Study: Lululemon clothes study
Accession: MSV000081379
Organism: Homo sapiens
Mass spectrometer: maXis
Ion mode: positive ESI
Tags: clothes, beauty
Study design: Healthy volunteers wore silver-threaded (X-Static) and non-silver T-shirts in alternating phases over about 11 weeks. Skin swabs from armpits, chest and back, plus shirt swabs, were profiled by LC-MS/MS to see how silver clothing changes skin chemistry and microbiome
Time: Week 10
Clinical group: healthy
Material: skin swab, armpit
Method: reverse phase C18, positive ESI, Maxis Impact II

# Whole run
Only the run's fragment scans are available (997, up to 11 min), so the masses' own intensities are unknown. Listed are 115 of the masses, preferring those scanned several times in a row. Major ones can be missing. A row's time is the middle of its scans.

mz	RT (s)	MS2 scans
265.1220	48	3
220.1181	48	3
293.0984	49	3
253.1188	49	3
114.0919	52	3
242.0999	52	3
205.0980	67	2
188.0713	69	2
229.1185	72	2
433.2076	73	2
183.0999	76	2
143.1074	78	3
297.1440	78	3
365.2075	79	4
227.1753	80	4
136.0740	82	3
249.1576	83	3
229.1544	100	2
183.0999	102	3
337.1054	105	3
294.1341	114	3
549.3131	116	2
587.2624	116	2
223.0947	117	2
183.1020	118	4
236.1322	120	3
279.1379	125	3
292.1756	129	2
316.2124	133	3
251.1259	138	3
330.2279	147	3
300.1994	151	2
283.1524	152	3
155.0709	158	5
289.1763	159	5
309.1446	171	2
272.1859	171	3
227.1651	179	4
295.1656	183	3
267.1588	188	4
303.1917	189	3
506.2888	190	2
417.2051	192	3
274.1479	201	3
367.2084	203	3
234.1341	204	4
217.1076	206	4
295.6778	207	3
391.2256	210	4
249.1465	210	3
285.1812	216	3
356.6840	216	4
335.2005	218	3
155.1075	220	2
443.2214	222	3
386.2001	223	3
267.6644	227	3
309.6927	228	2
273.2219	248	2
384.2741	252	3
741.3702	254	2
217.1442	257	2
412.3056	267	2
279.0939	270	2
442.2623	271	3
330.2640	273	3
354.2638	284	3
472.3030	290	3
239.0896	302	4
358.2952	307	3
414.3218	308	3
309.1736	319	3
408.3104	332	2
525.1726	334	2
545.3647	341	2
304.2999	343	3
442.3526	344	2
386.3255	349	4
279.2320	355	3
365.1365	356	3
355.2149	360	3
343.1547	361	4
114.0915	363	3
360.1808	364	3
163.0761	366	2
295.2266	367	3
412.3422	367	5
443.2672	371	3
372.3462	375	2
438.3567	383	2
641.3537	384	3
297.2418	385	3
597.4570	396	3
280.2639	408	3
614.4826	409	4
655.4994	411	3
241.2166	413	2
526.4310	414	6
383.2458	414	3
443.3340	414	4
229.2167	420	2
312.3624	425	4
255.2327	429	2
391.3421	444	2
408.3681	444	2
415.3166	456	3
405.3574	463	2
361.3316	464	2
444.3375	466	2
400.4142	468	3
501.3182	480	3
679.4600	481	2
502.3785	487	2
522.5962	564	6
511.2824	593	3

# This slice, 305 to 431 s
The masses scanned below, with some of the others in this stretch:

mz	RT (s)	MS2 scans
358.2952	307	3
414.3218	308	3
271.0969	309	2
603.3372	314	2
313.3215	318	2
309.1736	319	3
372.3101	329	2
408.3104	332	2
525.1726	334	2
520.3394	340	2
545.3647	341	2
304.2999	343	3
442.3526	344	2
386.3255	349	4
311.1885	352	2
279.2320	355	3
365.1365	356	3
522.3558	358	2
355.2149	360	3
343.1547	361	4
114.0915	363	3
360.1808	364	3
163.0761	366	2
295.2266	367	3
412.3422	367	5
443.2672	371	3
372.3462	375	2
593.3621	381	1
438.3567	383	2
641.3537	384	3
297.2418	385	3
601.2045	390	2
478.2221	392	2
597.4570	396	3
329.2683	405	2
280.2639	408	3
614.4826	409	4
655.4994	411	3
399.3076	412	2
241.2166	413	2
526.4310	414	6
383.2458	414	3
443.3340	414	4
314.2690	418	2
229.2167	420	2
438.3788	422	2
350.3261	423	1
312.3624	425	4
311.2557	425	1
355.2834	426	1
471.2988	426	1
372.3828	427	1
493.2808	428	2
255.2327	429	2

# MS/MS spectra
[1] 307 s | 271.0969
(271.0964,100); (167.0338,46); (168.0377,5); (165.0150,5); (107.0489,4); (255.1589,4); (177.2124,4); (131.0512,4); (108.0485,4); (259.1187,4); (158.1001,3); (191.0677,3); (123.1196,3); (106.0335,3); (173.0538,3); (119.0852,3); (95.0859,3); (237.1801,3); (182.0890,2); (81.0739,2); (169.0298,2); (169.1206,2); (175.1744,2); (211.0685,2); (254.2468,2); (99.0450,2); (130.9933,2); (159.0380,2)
Tentatively 5-hydroxy-7-methoxy-2-phenyl-2,3-dihydrochromen-4-one, COc1cc(O)c2c(c1)OC(c1ccccc1)CC2=O or a related isomer (C16H14O4, [M+H]+). Class: Flavonoids.
Peak formulas, by exact mass:
  m/z 271.0964 precursor
  m/z 167.0338 C8H7O4+
  m/z 119.0852 C9H11+
  m/z 107.0489 C7H7O+
  m/z 99.0450 C5H7O2+
Chance of each structure for C16H14O4 [M+H]+:
  5-hydroxy-7-methoxy-2-phenyl-2,3-dihydrochromen-4-one, COc1cc(O)c2c(c1)OC(c1ccccc1)CC2=O: 0.24
  6-hydroxy-5-methoxy-2-phenyl-2,3-dihydrochromen-4-one, COc1c(O)ccc2c1C(=O)CC(c1ccccc1)O2: 0.15
  Alpinetin, COc1cc(O)cc2c1C(=O)CC(c1ccccc1)O2: 0.08
  8-Hydroxy-5-methoxyflavanone, COc1ccc(O)c2c1C(=O)CC(c1ccccc1)O2: 0.04
  not listed: 0.49

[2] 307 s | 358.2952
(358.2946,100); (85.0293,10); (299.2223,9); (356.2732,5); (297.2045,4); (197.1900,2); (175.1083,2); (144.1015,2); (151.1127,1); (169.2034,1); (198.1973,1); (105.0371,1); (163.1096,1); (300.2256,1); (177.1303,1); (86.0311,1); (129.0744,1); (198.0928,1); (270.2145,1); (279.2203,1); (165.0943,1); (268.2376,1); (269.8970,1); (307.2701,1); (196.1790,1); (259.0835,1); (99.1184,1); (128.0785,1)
Lipid: CAR 13:0 (C20H39NO4, [M+H]+).
Peak formulas, by exact mass:
  m/z 358.2946 precursor
  m/z 299.2223 C17H31O4+ loss of C3H9N
  m/z 197.1900 C13H25O+
  m/z 151.1127 C10H15O+
  m/z 144.1015 C7H14NO2+
  m/z 99.1184 C7H15+
  m/z 85.0293 C4H5O2+

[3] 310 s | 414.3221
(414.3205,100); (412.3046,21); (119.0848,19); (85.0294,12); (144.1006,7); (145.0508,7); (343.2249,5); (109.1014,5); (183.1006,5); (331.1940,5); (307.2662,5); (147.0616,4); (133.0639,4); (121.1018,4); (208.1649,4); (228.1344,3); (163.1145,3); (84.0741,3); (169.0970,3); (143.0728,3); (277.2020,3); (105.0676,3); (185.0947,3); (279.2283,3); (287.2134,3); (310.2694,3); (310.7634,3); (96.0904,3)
[M+H]+ of CAR 16:1;O, C23H43NO5 (rule-based lipid annotation).
Peak formulas, by exact mass:
  m/z 414.3205 precursor
  m/z 307.2662 C20H35O2+
  m/z 277.2020 C14H29O5+
  m/z 185.0947 C13H13O+
  m/z 183.1006 C10H15O3+
  m/z 145.0508 C6H9O4+
  m/z 144.1006 C7H14NO2+
  m/z 133.0639 C9H9O+
  m/z 121.1018 C9H13+
  m/z 119.0848 C9H11+
  m/z 109.1014 C8H13+
  m/z 85.0294 C4H5O2+

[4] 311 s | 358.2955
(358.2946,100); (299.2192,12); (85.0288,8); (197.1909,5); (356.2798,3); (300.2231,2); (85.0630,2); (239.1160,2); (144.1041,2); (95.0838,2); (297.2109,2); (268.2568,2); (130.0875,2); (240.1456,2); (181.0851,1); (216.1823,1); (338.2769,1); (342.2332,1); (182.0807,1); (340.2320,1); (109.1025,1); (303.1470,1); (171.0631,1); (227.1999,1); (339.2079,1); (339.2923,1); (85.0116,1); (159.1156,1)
acylcarnitine; CAR 13:0; C20H39NO4; [M+H]+.
Peak formulas, by exact mass:
  m/z 358.2946 precursor
  m/z 299.2192 C17H31O4+ loss of C3H9N
  m/z 227.1999 C14H27O2+
  m/z 197.1909 C13H25O+
  m/z 181.0851 C10H13O3+
  m/z 159.1156 C12H15+
  m/z 130.0875 C6H12NO2+
  m/z 109.1025 C8H13+
  m/z 95.0838 C7H11+
  m/z 85.0630 C5H9O+
  m/z 85.0288 C4H5O2+

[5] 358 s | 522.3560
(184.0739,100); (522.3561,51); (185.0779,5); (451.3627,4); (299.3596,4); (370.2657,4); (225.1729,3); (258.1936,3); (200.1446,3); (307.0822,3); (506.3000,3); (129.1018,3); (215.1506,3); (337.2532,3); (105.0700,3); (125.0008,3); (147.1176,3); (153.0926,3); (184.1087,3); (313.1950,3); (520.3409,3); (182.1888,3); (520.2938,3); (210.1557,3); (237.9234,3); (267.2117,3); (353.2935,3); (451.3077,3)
Composition C26H53NO7P+; not identified further. Class: Glycerophospholipids.

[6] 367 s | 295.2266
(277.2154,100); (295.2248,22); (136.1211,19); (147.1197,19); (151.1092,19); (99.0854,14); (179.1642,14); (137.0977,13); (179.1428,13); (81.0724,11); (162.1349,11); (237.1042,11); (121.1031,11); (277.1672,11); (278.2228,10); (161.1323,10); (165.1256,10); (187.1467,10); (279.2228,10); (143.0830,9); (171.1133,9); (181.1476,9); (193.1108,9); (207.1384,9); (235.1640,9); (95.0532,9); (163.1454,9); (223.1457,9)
Composition C18H31O3+; not identified further.
Peak formulas, by exact mass:
  m/z 295.2248 precursor
  m/z 277.2154 C18H29O2+ loss of H2O
  m/z 207.1384 C13H19O2+ loss of C5H12O
  m/z 179.1428 C12H19O+
  m/z 165.1256 C11H17O+
  m/z 161.1323 C12H17+
  m/z 137.0977 C9H13O+
  m/z 121.1031 C9H13+

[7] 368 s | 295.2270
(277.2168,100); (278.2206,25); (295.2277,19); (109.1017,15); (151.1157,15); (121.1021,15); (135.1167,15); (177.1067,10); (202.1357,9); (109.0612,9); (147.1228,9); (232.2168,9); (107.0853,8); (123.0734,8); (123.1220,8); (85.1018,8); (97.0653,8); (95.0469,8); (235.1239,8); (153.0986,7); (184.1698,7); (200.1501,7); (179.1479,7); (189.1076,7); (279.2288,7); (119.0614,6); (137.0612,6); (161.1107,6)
Composition C18H31O3+; not identified further.
Peak formulas, by exact mass:
  m/z 295.2277 precursor
  m/z 277.2168 C18H29O2+ loss of H2O
  m/z 137.0612 C8H9O2+
  m/z 135.1167 C10H15+
  m/z 121.1021 C9H13+
  m/z 109.1017 C8H13+
  m/z 107.0853 C8H11+
  m/z 97.0653 C6H9O+
  m/z 85.1018 C6H13+

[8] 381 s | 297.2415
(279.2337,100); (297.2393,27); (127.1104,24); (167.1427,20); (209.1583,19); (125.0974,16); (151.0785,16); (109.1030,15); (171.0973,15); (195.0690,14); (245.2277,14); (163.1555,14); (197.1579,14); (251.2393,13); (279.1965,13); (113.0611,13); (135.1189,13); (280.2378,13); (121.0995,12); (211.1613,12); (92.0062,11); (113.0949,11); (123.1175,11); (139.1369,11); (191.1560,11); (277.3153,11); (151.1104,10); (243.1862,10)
Composition C18H33O3+; not identified further.
Peak formulas, by exact mass:
  m/z 297.2393 precursor
  m/z 279.2337 C18H31O2+ loss of H2O
  m/z 251.2393 C17H31O+ loss of CH2O2
  m/z 167.1427 C11H19O+
  m/z 151.1104 C10H15O+
  m/z 127.1104 C8H15O+
  m/z 125.0974 C8H13O+
  m/z 123.1175 C9H15+
  m/z 121.0995 C9H13+
  m/z 113.0949 C7H13O+
  m/z 113.0611 C6H9O2+
  m/z 109.1030 C8H13+

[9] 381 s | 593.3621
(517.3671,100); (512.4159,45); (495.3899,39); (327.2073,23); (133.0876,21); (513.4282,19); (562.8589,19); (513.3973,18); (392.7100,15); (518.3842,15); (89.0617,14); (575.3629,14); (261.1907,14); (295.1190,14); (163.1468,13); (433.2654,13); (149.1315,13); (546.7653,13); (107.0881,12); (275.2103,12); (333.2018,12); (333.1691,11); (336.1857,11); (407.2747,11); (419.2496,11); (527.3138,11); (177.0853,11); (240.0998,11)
Neutral losses: H3PO4 to 495.3899. Low-mass fragments fit 89.0617 C4H9O2+.

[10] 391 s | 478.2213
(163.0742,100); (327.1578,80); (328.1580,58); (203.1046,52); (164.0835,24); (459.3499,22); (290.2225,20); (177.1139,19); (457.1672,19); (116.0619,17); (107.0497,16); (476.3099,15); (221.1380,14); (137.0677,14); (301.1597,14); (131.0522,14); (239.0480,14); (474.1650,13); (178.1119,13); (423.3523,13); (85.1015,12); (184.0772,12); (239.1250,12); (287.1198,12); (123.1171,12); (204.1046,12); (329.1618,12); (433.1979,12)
Neutral losses: CH3NO to 433.1979. Low-mass fragments fit 85.1015 C6H13+. Ranked ion formulas (unconfirmed): C28H32NO6+ 0.35.

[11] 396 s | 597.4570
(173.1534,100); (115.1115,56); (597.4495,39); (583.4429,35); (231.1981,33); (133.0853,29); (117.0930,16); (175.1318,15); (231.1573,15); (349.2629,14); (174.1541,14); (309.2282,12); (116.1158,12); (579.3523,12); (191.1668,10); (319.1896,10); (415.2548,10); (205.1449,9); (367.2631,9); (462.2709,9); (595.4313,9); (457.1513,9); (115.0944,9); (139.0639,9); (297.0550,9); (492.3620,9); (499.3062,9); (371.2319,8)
Composition C31H65O10+; not identified further.
Peak formulas, by exact mass:
  m/z 583.4429 C30H63O10+ loss of CH2
  m/z 415.2548 C18H39O10+
  m/z 371.2319 C16H35O9+
  m/z 319.1896 C19H27O4+
  m/z 309.2282 C15H33O6+
  m/z 231.1981 C13H27O3+
  m/z 231.1573 C12H23O4+
  m/z 205.1449 C10H21O4+
  m/z 175.1318 C9H19O3+
  m/z 173.1534 C10H21O2+
  m/z 133.0853 C6H13O3+
  m/z 117.0930 C6H13O2+
  m/z 115.1115 C7H15O+
Chance of each structure for C31H64O10 [M+H]+:
  CCCCOCC(C)OCC(C)OCC(C)OCC(C)OCC(C)OCC(C)OCC(C)OCC(C)OCC(C)O: 0.20
  CCCCOC(C)COC(C)COC(C)COC(C)COC(C)COC(C)COC(C)COC(C)COC(C)CO: 0.19
  not listed: 0.61

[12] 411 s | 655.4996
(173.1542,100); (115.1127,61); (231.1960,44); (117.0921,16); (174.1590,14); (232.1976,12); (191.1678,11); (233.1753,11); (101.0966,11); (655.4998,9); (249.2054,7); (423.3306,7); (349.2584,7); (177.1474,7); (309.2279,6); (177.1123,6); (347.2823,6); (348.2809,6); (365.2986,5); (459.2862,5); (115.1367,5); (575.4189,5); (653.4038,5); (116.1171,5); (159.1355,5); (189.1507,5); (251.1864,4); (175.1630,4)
Ion C34H71O11+, likely [M+H]+ of C34H70O11; structure open. Class: Organooxygen compounds.
Peak formulas, by exact mass:
  m/z 655.4998 precursor
  m/z 575.4189 C31H59O9+
  m/z 423.3306 C22H47O7+
  m/z 349.2584 C18H37O6+
  m/z 347.2823 C19H39O5+
  m/z 309.2279 C15H33O6+
  m/z 251.1864 C12H27O5+
  m/z 249.2054 C13H29O4+
  m/z 233.1753 C12H25O4+
  m/z 231.1960 C13H27O3+
  m/z 189.1507 C10H21O3+
  m/z 177.1474 C9H21O3+
  m/z 177.1123 C8H17O4+
  m/z 173.1542 C10H21O2+
  m/z 117.0921 C6H13O2+
  m/z 115.1127 C7H15O+
  m/z 101.0966 C6H13O+
Chance of each structure for C34H70O11 [M+H]+:
  CCCCOC(C)COC(C)COC(C)COC(C)COC(C)COC(C)COC(C)COC(C)COC(C)COC(C)CO: 0.23
  CCCCOCC(C)OCC(C)OCC(C)OCC(C)OCC(C)OCC(C)OCC(C)OCC(C)OCC(C)OCC(C)O (in silico): 0.08
  not listed: 0.69

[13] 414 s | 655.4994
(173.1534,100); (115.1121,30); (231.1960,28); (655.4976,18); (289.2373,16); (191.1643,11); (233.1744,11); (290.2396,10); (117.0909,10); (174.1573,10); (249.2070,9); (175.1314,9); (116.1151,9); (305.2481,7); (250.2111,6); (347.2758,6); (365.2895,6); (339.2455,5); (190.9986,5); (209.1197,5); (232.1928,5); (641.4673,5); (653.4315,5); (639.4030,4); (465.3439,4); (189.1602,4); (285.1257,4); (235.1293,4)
Ion C34H71O11+, likely [M+H]+ of C34H70O11; structure open. Class: Organooxygen compounds.
Peak formulas, by exact mass:
  m/z 655.4976 precursor
  m/z 465.3439 C24H49O8+
  m/z 365.2895 C19H41O6+
  m/z 305.2481 C20H33O2+
  m/z 289.2373 C16H33O4+
  m/z 249.2070 C13H29O4+
  m/z 233.1744 C12H25O4+
  m/z 231.1960 C13H27O3+
  m/z 209.1197 C12H17O3+
  m/z 191.1643 C10H23O3+
  m/z 175.1314 C9H19O3+
  m/z 173.1534 C10H21O2+
  m/z 117.0909 C6H13O2+
  m/z 115.1121 C7H15O+
Chance of each structure for C34H70O11 [M+H]+:
  CCCCOC(C)COC(C)COC(C)COC(C)COC(C)COC(C)COC(C)COC(C)COC(C)COC(C)CO: 0.23
  CCCCOCC(C)OCC(C)OCC(C)OCC(C)OCC(C)OCC(C)OCC(C)OCC(C)OCC(C)OCC(C)O (in silico): 0.08
  not listed: 0.69

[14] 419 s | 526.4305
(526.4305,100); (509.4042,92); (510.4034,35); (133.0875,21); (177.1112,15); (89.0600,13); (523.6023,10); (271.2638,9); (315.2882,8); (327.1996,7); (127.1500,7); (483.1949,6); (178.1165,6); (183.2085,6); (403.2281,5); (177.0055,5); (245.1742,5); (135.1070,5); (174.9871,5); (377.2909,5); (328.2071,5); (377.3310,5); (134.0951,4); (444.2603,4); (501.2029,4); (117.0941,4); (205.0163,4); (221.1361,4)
Composition C27H60NO8+; not identified further. Class: Organooxygen compounds.
Peak formulas, by exact mass:
  m/z 526.4305 precursor
  m/z 510.4034 C26H56NO8+ loss of CH4
  m/z 509.4042 C27H57O8+ loss of NH3
  m/z 327.1996 C14H31O8+
  m/z 271.2638 C17H35O2+
  m/z 245.1742 C13H25O4+
  m/z 127.1500 C9H19+

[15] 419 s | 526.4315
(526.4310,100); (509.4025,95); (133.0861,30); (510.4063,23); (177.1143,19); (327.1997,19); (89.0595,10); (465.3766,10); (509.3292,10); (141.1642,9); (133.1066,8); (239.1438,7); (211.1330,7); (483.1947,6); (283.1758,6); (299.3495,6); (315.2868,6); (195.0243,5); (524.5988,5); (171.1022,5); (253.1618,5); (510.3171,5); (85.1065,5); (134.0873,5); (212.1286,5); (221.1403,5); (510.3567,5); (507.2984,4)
Composition C27H60NO8+; not identified further. Class: Organooxygen compounds.
Peak formulas, by exact mass:
  m/z 526.4310 precursor
  m/z 509.4025 C27H57O8+ loss of NH3
  m/z 465.3766 C25H53O7+ loss of C2H7NO
  m/z 327.1997 C14H31O8+
  m/z 283.1758 C12H27O7+
  m/z 212.1286 C11H18NO3+
  m/z 211.1330 C12H19O3+
  m/z 171.1022 C9H15O3+
  m/z 141.1642 C10H21+

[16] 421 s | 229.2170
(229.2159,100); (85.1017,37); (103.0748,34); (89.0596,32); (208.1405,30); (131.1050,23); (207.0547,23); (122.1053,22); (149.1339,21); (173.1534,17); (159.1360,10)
Ion C14H29O2+, likely [M+H]+ of C14H28O2; structure open.
Peak formulas, by exact mass:
  m/z 229.2159 precursor
  m/z 173.1534 C10H21O2+ loss of C4H8
  m/z 149.1339 C11H17+
  m/z 131.1050 C7H15O2+ loss of C7H14
  m/z 103.0748 C5H11O2+
  m/z 85.1017 C6H13+
Chance of each structure for C14H28O2 [M+H]+:
  Ethyl dodecanoate, CCCCCCCCCCCC(=O)OCC: 0.46
  Dodecyl acetate, CCCCCCCCCCCCOC(C)=O: 0.07
  Methyl tridecanoate, CCCCCCCCCCCCC(=O)OC: 0.05
  Myristic acid, CCCCCCCCCCCCCC(=O)O: 0.05
  not listed: 0.37

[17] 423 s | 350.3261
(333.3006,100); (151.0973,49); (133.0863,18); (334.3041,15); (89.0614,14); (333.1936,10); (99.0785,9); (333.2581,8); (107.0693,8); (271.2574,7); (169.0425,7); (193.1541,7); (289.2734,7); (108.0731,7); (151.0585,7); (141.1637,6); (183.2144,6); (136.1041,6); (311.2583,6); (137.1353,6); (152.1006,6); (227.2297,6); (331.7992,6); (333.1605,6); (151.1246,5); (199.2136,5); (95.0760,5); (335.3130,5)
Tentatively 2-[2-(2-tridecoxyethoxy)ethoxy]ethanol, CCCCCCCCCCCCCOCCOCCOCCO or a related isomer (C19H40O4, [M+NH4]+). A better scan would help confirm this.
Peak formulas, by exact mass:
  m/z 333.3006 C19H41O4+ loss of NH3
  m/z 289.2734 C17H37O3+ loss of C2H7NO
  m/z 151.0973 C6H15O4+
  m/z 141.1637 C10H21+
  m/z 107.0693 C4H11O3+

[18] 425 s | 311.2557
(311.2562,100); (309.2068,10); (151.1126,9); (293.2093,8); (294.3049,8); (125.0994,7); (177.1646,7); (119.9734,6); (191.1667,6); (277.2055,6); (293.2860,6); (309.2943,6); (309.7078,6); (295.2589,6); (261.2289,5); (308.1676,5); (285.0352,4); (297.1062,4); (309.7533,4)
Tentative composition C19H35O3+. A better scan would help confirm this.

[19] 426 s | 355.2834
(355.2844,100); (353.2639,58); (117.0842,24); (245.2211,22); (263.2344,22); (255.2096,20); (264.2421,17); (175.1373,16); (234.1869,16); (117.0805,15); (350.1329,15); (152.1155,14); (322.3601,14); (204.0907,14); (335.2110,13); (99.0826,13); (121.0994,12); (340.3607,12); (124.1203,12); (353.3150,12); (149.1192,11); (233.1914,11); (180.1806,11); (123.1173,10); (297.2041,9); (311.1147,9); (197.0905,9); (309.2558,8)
Appears at about the same time as scan 17, and the two masses fit one molecule, C19H40O4, as [M+NH4]+ there and [M+Na]+ here. Going by this scan only: Composition C21H39O4+; not identified further. A better scan would help confirm this. Some main peaks are unassigned, so the spectrum may be mixed.

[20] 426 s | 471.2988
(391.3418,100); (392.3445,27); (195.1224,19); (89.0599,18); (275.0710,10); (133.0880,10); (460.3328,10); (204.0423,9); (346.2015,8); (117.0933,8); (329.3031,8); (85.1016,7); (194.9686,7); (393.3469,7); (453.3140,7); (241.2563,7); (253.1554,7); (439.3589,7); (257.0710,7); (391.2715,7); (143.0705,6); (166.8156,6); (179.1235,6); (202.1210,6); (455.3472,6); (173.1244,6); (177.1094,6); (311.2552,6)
Tentatively CCCCCCCCCCCCCCOCCOCCOCCOCCOS(=O)(=O)O or a related isomer (C22H46O8S, [M+H]+). Class: Organic sulfuric acids and derivatives. A better scan would help confirm this.
Peak formulas, by exact mass:
  m/z 391.3418 C22H47O5+ loss of SO3
  m/z 391.2715 C20H39O7+
  m/z 329.3031 C20H41O3+
  m/z 311.2552 C19H35O3+
  m/z 257.0710 C8H17O7S+
  m/z 143.0705 C7H11O3+
  m/z 89.0599 C4H9O2+
  m/z 85.1016 C6H13+

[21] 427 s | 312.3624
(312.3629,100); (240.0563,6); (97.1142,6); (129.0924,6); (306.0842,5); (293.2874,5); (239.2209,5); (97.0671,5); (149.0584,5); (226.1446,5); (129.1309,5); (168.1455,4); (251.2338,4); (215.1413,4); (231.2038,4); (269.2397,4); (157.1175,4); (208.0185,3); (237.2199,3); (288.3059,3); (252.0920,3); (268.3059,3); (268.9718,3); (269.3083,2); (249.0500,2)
Tentative composition C21H46N+. A better scan would help confirm this.

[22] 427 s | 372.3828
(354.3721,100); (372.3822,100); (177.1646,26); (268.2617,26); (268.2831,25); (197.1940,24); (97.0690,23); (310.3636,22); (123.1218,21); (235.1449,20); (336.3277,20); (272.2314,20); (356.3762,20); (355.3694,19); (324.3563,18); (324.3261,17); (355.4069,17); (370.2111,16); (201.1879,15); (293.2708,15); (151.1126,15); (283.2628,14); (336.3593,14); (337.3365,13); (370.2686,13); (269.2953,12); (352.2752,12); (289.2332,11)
Tentative composition C23H50NO2+.

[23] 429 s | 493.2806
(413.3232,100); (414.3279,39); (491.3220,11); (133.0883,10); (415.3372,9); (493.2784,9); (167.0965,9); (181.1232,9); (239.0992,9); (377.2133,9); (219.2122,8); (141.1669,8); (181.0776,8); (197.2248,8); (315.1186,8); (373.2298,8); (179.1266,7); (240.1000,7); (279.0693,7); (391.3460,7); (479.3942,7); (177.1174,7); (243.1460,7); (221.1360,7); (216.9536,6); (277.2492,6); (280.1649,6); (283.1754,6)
Elutes with scan 20, and the two masses fit one molecule, C22H46O8S, as [M+H]+ there and [M+Na]+ here. Tentatively CCCCCCCCCCCCCCOCCOCCOCCOCCOS(=O)(=O)O or a related isomer (C22H46O8S, [M+Na]+). Class: Organic sulfuric acids and derivatives. This ion alone may not settle the call.
Peak formulas, by exact mass:
  m/z 413.3232 C22H46NaO5+ loss of SO3
  m/z 283.1754 C12H27O7+
  m/z 277.2492 C17H34NaO+
  m/z 219.2122 C16H27+
  m/z 197.2248 C14H29+
  m/z 181.1232 C11H17O2+
  m/z 179.1266 C8H19O4+

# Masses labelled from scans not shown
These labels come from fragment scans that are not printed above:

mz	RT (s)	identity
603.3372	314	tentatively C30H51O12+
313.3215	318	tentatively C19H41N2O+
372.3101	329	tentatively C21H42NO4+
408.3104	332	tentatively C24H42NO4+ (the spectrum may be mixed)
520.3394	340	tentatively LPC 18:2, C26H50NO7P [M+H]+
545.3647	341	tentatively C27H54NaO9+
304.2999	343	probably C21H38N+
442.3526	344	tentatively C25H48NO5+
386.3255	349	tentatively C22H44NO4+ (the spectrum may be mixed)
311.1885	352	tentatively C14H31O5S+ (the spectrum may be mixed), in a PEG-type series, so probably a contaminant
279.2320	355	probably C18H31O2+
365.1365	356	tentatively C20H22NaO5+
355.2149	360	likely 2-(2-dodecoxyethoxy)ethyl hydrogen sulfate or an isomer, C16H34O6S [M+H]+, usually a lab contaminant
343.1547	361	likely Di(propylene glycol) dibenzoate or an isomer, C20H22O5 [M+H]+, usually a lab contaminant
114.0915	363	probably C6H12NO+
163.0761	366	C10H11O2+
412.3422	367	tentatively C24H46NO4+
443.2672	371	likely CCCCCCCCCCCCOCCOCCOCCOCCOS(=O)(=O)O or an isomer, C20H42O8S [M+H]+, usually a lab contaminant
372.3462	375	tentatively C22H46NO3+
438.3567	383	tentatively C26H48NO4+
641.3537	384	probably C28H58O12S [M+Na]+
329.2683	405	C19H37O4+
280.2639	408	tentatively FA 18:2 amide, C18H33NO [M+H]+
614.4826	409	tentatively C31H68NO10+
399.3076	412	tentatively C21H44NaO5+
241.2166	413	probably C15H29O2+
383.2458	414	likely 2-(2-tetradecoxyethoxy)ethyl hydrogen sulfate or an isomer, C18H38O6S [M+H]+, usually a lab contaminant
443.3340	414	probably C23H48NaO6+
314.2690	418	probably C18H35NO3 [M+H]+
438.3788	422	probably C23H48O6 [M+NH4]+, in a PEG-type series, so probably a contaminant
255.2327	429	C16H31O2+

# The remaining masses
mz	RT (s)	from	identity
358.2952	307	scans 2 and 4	CAR 13:0, C20H39NO4 [M+H]+
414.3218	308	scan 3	CAR 16:1;O, C23H43NO5 [M+H]+
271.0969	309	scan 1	tentatively 5-hydroxy-7-methoxy-2-phenyl-2,3-dihydrochromen-4-one or an isomer, C16H14O4 [M+H]+
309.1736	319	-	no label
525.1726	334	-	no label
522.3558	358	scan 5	C26H53NO7P+
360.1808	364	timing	probably [M+NH4]+ of the molecule that gives 343.1547 (likely Di(propylene glycol) dibenzoate or an isomer), usually a lab contaminant
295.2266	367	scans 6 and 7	C18H31O3+
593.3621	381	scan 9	no label
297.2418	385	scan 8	C18H33O3+
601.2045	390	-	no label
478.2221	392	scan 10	no label
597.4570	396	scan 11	C31H65O10+
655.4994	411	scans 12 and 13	probably C34H70O11 [M+H]+
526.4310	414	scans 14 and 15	C27H60NO8+, in a PEG-type series, so probably a contaminant
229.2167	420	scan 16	probably C14H28O2 [M+H]+
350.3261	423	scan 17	tentatively 2-[2-(2-tridecoxyethoxy)ethoxy]ethanol or an isomer, C19H40O4 [M+NH4]+, usually a lab contaminant
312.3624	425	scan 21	tentatively C21H46N+
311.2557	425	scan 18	tentatively C19H35O3+
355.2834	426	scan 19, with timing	probably C21H39O4+ (the spectrum may be mixed), though it may just be [M+Na]+ of the molecule that gives 350.3261 (tentatively 2-[2-(2-tridecoxyethoxy)ethoxy]ethanol or an isomer), usually a lab contaminant
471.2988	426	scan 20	tentatively CCCCCCCCCCCCCCOCCOCCOCCOCCOS(=O)(=O)O or an isomer, C22H46O8S [M+H]+, usually a lab contaminant
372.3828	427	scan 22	tentatively C23H50NO2+
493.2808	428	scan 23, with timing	probably [M+Na]+ of the molecule that gives 471.2988 (tentatively CCCCCCCCCCCCCCOCCOCCOCCOCCOS(=O)(=O)O or an isomer), usually a lab contaminant

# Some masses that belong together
- At 361 s, 2 masses probably come from one molecule, likely Di(propylene glycol) dibenzoate or an isomer (C20H22O5), usually a lab contaminant: 343.1547 [M+H]+ and 360.1808 [M+NH4]+.
- At 426 s, 2 masses probably come from one molecule, tentatively CCCCCCCCCCCCCCOCCOCCOCCOCCOS(=O)(=O)O or an isomer (C22H46O8S), usually a lab contaminant: 471.2988 [M+H]+ and 493.2808 [M+Na]+.